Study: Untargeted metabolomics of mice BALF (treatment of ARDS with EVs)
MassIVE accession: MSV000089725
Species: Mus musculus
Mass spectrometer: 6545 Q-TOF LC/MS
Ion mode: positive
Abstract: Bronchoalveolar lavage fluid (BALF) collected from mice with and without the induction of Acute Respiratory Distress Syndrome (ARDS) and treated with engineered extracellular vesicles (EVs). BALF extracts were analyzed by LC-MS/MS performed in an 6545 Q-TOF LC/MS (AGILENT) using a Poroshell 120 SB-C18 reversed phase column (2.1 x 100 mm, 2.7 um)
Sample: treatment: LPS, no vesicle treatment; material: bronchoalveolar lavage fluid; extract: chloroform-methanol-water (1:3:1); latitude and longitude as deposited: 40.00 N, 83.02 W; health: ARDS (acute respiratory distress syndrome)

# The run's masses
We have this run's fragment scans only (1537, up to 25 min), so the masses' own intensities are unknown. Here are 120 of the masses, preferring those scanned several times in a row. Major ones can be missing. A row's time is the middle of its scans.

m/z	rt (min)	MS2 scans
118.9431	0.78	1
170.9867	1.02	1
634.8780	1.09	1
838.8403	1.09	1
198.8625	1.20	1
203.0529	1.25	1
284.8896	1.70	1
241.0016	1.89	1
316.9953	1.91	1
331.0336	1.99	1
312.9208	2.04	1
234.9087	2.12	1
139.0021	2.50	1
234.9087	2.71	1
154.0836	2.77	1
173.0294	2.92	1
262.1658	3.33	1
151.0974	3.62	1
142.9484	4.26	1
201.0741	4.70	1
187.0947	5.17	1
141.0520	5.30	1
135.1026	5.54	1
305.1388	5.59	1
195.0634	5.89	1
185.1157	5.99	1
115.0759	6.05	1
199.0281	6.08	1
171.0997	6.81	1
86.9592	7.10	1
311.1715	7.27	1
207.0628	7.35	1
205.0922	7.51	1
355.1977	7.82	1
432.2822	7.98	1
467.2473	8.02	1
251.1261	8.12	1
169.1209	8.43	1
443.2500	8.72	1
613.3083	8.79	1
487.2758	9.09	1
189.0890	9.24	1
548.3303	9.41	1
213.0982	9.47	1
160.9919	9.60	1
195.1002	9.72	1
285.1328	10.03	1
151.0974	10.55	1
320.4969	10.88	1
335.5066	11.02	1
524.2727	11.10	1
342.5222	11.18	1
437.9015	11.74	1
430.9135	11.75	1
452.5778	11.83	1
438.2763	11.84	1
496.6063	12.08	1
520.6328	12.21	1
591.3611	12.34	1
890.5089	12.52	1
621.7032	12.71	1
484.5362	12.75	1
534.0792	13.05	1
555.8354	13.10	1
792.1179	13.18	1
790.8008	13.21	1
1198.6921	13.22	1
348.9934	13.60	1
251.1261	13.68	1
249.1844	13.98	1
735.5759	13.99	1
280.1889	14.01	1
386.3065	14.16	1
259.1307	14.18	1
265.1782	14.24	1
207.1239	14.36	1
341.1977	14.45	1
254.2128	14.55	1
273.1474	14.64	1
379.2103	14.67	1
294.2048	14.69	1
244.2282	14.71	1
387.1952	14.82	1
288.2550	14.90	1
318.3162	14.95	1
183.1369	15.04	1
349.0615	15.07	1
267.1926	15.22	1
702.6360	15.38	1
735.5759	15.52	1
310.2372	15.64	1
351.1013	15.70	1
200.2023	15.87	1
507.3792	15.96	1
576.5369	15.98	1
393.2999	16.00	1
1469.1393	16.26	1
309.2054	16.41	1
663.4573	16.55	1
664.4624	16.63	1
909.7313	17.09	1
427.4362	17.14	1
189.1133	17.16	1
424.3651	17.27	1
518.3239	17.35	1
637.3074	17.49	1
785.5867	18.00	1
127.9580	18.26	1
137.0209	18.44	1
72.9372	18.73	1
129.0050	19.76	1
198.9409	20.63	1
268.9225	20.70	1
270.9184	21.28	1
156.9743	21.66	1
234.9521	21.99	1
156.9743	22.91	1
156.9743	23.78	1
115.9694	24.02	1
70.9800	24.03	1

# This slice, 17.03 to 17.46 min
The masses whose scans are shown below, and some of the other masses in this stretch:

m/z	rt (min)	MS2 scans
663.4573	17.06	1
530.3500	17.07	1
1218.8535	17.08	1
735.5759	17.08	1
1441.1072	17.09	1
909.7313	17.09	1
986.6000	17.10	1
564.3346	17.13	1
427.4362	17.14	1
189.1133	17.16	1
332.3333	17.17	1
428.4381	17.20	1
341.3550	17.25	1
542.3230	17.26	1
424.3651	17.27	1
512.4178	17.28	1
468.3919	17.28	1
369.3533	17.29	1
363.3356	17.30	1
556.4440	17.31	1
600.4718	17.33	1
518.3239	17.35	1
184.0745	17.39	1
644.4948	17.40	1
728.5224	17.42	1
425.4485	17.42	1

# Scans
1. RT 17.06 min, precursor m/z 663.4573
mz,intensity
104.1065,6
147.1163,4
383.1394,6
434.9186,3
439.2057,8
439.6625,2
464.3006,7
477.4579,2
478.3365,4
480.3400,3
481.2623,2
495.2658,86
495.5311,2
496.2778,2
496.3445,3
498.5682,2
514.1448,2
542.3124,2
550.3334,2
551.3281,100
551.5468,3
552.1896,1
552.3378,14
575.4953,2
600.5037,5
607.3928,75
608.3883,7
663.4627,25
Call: C42H63O4P, [M+H]+: Tris(2,4-di-tert-butylphenyl)phosphate or an isomer (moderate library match). CC(C)(C)c1cc(C(C)(C)C)ccc1OP(=O)(Oc1ccc(C(C)(C)C)cc1C(C)(C)C)Oc1ccc(C(C)(C)C)cc1C(C)(C)C.
Peak assignments:
383.1394 = C22H24O4P+
439.2057 = C26H32O4P+
495.2658 = C30H40O4P+
551.3281 = C34H48O4P+
607.3928 = C38H56O4P+ (C4H8 lost)
663.4627 = C42H64O4P+ precursor

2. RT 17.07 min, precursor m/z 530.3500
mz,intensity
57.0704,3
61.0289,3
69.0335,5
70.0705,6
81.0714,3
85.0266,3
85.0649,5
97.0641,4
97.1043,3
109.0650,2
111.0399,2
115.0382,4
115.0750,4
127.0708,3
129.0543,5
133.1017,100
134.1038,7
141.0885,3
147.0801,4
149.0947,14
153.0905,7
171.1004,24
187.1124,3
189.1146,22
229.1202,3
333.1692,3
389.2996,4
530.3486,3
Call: Ion formula C31H48NO6+; adduct and structure open. (p = 0.92).
Peak assignments:
69.0335 = C4H5O+
85.0649 = C5H9O+
129.0543 = C6H9O3+
133.1017 = C10H13+
147.0801 = C10H11O+
153.0905 = C9H13O2+
189.1146 = C12H15NO+•
530.3486 = C31H48NO6+ precursor

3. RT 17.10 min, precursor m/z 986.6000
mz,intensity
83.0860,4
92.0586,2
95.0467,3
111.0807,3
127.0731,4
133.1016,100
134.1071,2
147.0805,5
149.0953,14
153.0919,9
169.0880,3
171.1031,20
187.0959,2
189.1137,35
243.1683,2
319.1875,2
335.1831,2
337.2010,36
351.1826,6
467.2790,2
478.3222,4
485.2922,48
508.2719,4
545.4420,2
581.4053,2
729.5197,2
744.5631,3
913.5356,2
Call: [2M+NH4]+ of C29H40O6, probably CCCc1ccc(C2OC(C(O)CO)C3OC(c4ccc(CCC)cc4)OC(CCC)C3O2)cc1. This ion alone may not settle the call. (p = 0.72).
Peak assignments:
133.1016 = C10H13+
147.0805 = C10H11O+
149.0953 = C10H13O+
153.0919 = C9H13O2+
171.1031 = C9H15O3+
189.1137 = C9H17O4+
337.2010 = C19H29O5+
351.1826 = C19H27O6+
485.2922 = C29H41O6+

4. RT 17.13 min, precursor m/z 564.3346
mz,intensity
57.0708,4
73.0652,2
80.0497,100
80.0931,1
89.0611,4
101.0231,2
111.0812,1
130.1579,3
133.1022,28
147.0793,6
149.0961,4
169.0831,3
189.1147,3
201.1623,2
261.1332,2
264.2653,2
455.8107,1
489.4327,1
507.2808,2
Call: Unassigned.

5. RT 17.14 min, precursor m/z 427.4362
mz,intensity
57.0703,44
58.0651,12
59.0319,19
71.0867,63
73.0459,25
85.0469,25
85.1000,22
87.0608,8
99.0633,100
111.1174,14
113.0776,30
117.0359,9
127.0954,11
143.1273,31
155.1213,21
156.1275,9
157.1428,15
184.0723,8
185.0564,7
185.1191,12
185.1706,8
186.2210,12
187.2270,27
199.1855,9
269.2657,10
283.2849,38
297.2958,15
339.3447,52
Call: Unassigned.

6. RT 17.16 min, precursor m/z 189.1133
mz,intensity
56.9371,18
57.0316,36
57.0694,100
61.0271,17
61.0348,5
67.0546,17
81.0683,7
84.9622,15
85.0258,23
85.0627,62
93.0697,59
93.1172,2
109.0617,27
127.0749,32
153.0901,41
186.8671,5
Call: C9H17O4+; most likely C9H16O4 as [M+H]+. No structure assigned. (p = 0.91).
Ranked candidates for C9H16O4 [M+H]+:
1,7-dioxaspiro[5.5]undecane-3,5-diol, OC1COC2(CCCCO2)C(O)C1, p=10%
something else, p=90%
Peak assignments:
57.0694 = C4H9+
67.0546 = C5H7+
93.0697 = C7H9+
127.0749 = C7H11O2+ (C2H6O2 lost)
153.0901 = C9H13O2+ (2 H2O lost)

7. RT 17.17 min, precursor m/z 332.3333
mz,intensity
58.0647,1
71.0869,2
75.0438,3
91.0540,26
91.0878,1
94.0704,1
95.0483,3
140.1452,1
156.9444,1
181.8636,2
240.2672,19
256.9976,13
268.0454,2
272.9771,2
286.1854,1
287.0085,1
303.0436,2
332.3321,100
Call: Tentatively Benzyl-dimethyl-tetradecylammonium, CCCCCCCCCCCCCC[N+](C)(C)Cc1ccccc1 or a related isomer (C23H42N, [M]+).

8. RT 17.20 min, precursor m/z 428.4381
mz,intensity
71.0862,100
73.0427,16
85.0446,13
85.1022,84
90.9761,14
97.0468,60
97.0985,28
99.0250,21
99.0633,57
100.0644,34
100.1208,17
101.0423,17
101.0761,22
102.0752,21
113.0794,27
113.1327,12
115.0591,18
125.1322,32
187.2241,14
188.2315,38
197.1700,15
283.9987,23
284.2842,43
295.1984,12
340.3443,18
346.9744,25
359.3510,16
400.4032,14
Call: Not annotated.

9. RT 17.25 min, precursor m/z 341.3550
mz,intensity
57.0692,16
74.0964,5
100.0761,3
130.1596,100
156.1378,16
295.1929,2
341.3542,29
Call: C21H45N2O+; most likely C21H44N2O as [M+H]+. No structure assigned. (p = 0.99). Likely class: Organic carbonic acids and derivatives.
Ranked candidates for C21H44N2O [M+H]+:
1,1-dibutyl-3-dodecylurea, CCCCCCCCCCCCNC(=O)N(CCCC)CCCC, p=48%
something else, p=52%
Peak assignments:
57.0692 = C4H9+
74.0964 = C4H12N+
130.1596 = C8H20N+
156.1378 = C9H18NO+
341.3542 = C21H45N2O+ precursor

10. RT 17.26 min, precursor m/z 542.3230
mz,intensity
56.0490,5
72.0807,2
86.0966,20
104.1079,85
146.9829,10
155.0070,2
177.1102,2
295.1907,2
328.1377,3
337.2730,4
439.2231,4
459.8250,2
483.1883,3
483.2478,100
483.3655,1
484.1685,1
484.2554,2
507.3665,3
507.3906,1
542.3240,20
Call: C26H50NNaO7P+; most likely C26H50NO7P as [M+Na]+. No structure assigned. (p = 0.95).
Peak assignments:
56.0490 = C3H6N+
86.0966 = C5H12N+
104.1079 = C5H14NO+
146.9829 = C2H5NaO4P+
439.2231 = C21H37NaO6P+
483.2478 = C23H41NaO7P+ (C3H9N lost)
542.3240 = C26H50NNaO7P+ precursor

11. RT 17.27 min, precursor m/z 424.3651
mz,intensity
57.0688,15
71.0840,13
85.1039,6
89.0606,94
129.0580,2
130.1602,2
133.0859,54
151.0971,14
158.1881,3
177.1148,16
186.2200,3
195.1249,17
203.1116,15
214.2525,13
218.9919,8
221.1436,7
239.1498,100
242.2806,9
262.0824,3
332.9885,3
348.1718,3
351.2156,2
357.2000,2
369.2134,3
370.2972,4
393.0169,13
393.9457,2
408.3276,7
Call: [M+NH4]+ of C22H46O6; probably Laureth-5, CCCCCCCCCCCCOCCOCCOCCOCCOCCO or a near isomer. (p = 0.74).
Ranked candidates for C22H46O6 [M+NH4]+:
Laureth-5, CCCCCCCCCCCCOCCOCCOCCOCCOCCO, p=47%
CCCCCCCCCCC(C)OCCOCCOCCOCCOCCO, p=17%
CCCCCCCCCC(CC)OCCOCCOCCOCCOCCO, p=9%
CCCCCCCC(CCCC)OCCOCCOCCOCCOCCO, p=4%
something else, p=23%
Peak assignments:
57.0688 = C4H9+
151.0971 = C6H15O4+
214.2525 = C14H32N+
239.1498 = C10H23O6+

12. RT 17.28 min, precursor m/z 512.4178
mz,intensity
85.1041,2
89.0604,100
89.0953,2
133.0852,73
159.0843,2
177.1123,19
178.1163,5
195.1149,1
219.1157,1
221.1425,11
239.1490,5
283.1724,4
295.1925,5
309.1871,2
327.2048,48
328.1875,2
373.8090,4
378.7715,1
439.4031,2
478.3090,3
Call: C26H58NO8+; most likely C26H54O8 as [M+NH4]+. No structure assigned. (p = 0.95).
Peak assignments:
89.0604 = C4H9O2+
133.0852 = C6H13O3+
177.1123 = C8H17O4+
221.1425 = C13H19NO2+•
239.1490 = C10H23O6+

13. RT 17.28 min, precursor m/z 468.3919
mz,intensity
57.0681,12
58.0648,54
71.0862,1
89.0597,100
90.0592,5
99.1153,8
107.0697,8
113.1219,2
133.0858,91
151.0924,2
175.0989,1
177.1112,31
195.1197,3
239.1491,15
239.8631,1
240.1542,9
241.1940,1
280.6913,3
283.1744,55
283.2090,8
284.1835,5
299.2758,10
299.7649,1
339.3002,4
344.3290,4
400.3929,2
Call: Ion formula C24H54NO7+; adduct and structure open. (p = 0.95).
Peak assignments:
107.0697 = C4H11O3+
239.1491 = C10H23O6+
283.1744 = C12H27O7+

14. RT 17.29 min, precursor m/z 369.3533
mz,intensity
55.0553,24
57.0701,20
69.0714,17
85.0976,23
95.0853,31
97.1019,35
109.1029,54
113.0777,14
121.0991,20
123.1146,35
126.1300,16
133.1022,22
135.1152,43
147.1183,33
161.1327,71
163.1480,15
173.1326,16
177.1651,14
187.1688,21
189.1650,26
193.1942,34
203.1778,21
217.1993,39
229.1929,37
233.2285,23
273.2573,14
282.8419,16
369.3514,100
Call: Ion formula C27H45+; adduct and structure open.

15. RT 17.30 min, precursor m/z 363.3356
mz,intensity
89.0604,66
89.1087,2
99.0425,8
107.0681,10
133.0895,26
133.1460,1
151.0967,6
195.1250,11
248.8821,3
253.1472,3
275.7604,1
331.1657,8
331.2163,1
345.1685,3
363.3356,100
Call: Elutes with scan 9, and together they fit one molecule, C21H44N2O, as [M+H]+ there and [M+Na]+ here. The ion is then C21H44N2NaO+.

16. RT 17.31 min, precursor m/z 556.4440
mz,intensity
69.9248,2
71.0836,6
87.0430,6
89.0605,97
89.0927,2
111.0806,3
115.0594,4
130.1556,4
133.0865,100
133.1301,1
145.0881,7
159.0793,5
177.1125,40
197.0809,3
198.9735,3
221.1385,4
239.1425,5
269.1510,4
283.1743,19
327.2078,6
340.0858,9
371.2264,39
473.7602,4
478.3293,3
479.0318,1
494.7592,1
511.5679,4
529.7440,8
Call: [M+NH4]+ of C28H58O9; probably Octaethylene glycol monododecyl ether, CCCCCCCCCCCCOCCOCCOCCOCCOCCOCCOCCOCCO or a near isomer. (p = 0.73). Likely class: Organooxygen compounds.
Peak assignments:
89.0605 = C4H9O2+
133.0865 = C6H13O3+
177.1125 = C8H17O4+
221.1385 = C10H21O5+
239.1425 = C17H19O+
283.1743 = C12H27O7+
371.2264 = C16H35O9+

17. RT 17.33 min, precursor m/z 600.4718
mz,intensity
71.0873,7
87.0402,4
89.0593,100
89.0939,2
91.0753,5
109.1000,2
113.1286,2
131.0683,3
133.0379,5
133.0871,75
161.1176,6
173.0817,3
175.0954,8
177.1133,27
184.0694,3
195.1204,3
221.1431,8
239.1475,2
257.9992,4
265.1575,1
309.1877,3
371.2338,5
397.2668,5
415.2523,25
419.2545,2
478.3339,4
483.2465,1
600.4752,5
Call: [M+NH4]+ of C30H62O10; probably Polidocanol, CCCCCCCCCCCCOCCOCCOCCOCCOCCOCCOCCOCCOCCO or a near isomer. (p = 0.84).
Peak assignments:
89.0593 = C4H9O2+
91.0753 = C4H11O2+
133.0871 = C6H13O3+
161.1176 = C8H17O3+
177.1133 = C8H17O4+
415.2523 = C18H39O10+
600.4752 = C30H66NO10+ precursor

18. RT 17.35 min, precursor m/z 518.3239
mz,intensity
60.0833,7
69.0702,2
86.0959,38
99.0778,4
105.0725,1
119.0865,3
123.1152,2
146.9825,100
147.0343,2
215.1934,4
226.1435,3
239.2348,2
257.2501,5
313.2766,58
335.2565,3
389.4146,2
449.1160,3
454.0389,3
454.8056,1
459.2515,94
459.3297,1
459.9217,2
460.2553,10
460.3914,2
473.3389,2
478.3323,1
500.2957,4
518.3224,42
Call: A weak lead: LPC 16:0, C24H50NO7P, [M+Na]+. (p = 0.62).
Peak assignments:
86.0959 = C5H12N+
146.9825 = C2H5NaO4P+
459.2515 = C21H41NaO7P+ (C3H9N lost)
518.3224 = C24H50NNaO7P+ precursor

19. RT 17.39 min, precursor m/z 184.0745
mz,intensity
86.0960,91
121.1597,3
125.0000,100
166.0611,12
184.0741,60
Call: Ion formula C5H15NO4P+; adduct and structure open. (p = 1.00). Likely class: Organic phosphoric acids and derivatives.
Peak assignments:
86.0960 = C5H12N+ (H3PO4 lost)
125.0000 = C2H6O4P+ (C3H9N lost)
184.0741 = C5H15NO4P+ precursor

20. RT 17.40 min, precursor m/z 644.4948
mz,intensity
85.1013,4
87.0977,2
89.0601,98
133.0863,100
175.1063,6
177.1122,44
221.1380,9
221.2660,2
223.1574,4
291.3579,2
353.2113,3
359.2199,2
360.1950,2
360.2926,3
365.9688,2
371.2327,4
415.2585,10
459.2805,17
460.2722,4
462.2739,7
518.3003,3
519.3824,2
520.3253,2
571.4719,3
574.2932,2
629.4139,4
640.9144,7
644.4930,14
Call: C32H70NO11+; most likely C32H66O11 as [M+NH4]+. No structure assigned. (p = 0.87).
Ranked candidates for C32H66O11 [M+NH4]+:
CCCCCCCCCCCCOCCOCCOCCOCCOCCOCCOCCOCCOCCOCCO, p=37%
CC(C)CC(C)CC(CC(C)C)OCCOCCOCCOCCOCCOCCOCCOCCOCCOCCO, p=6%
CCCCCCCCCCC(C)OCCOCCOCCOCCOCCOCCOCCOCCOCCOCCO (in silico), p=4%
something else, p=53%
Peak assignments:
89.0601 = C4H9O2+
133.0863 = C6H13O3+
177.1122 = C8H17O4+
221.1380 = C10H21O5+
459.2805 = C20H43O11+
644.4930 = C32H70NO11+ precursor

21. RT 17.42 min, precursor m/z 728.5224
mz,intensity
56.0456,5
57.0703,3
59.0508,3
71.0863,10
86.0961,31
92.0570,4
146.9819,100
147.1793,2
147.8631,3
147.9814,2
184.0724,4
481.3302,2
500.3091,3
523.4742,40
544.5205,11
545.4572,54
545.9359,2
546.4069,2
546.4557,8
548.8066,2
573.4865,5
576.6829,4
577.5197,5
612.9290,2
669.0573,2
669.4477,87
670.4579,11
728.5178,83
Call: C38H76NNaO8P+; most likely C38H76NO8P as [M+Na]+. No structure assigned. (p = 0.73).
Peak assignments:
71.0863 = C5H11+
86.0961 = C5H12N+
146.9819 = C2H5NaO4P+
669.4477 = C35H67NaO8P+ (C3H9N lost)
728.5178 = C38H76NNaO8P+ precursor

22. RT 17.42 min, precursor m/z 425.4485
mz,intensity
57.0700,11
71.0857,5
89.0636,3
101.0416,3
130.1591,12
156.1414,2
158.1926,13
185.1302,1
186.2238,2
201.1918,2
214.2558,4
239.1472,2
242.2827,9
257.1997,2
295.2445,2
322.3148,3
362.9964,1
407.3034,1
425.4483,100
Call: Ion formula C27H57N2O+; adduct and structure open. A better scan would help confirm this.

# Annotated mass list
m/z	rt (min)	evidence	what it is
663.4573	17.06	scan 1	tentatively Tris(2,4-di-tert-butylphenyl)phosphate or an isomer, C42H63O4P [M+H]+, usually a lab contaminant
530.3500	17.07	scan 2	C31H48NO6+
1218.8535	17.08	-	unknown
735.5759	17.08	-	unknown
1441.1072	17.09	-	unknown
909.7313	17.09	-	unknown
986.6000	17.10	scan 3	likely CCCc1ccc(C2OC(C(O)CO)C3OC(c4ccc(CCC)cc4)OC(CCC)C3O2)cc1, C29H40O6 [2M+NH4]+
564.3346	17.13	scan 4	unknown
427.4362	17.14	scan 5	unknown
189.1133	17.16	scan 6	probably C9H16O4 [M+H]+
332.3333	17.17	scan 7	tentatively Benzyl-dimethyl-tetradecylammonium or an isomer, C23H42N [M]+, usually a lab contaminant
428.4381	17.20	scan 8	unknown
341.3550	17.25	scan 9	probably C21H44N2O [M+H]+
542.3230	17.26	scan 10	probably C26H50NO7P [M+Na]+
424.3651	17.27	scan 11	likely Laureth-5 or an isomer, C22H46O6 [M+NH4]+, usually a lab contaminant
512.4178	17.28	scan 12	probably C26H54O8 [M+NH4]+, in a PEG-type series, so probably a contaminant
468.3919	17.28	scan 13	C24H54NO7+, in a PEG-type series, so probably a contaminant
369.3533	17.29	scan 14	probably C27H45+
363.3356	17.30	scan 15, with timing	probably [M+Na]+ of the molecule that gives 341.3550 (C21H44N2O)
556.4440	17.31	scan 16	likely Octaethylene glycol monododecyl ether or an isomer, C28H58O9 [M+NH4]+, usually a lab contaminant
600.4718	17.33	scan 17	likely Polidocanol or an isomer, C30H62O10 [M+NH4]+, usually a lab contaminant
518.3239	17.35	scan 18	tentatively LPC 16:0, C24H50NO7P [M+Na]+
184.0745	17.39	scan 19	C5H15NO4P+
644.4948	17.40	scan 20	probably C32H66O11 [M+NH4]+, in a PEG-type series, so probably a contaminant
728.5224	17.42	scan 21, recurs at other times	probably C38H76NO8P [M+Na]+ (perhaps background, or a peak's tail)
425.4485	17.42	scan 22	probably C27H57N2O+

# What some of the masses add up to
- At 17.25 min, 2 masses probably come from one molecule, C21H44N2O: 341.3550 [M+H]+ and 363.3356 [M+Na]+.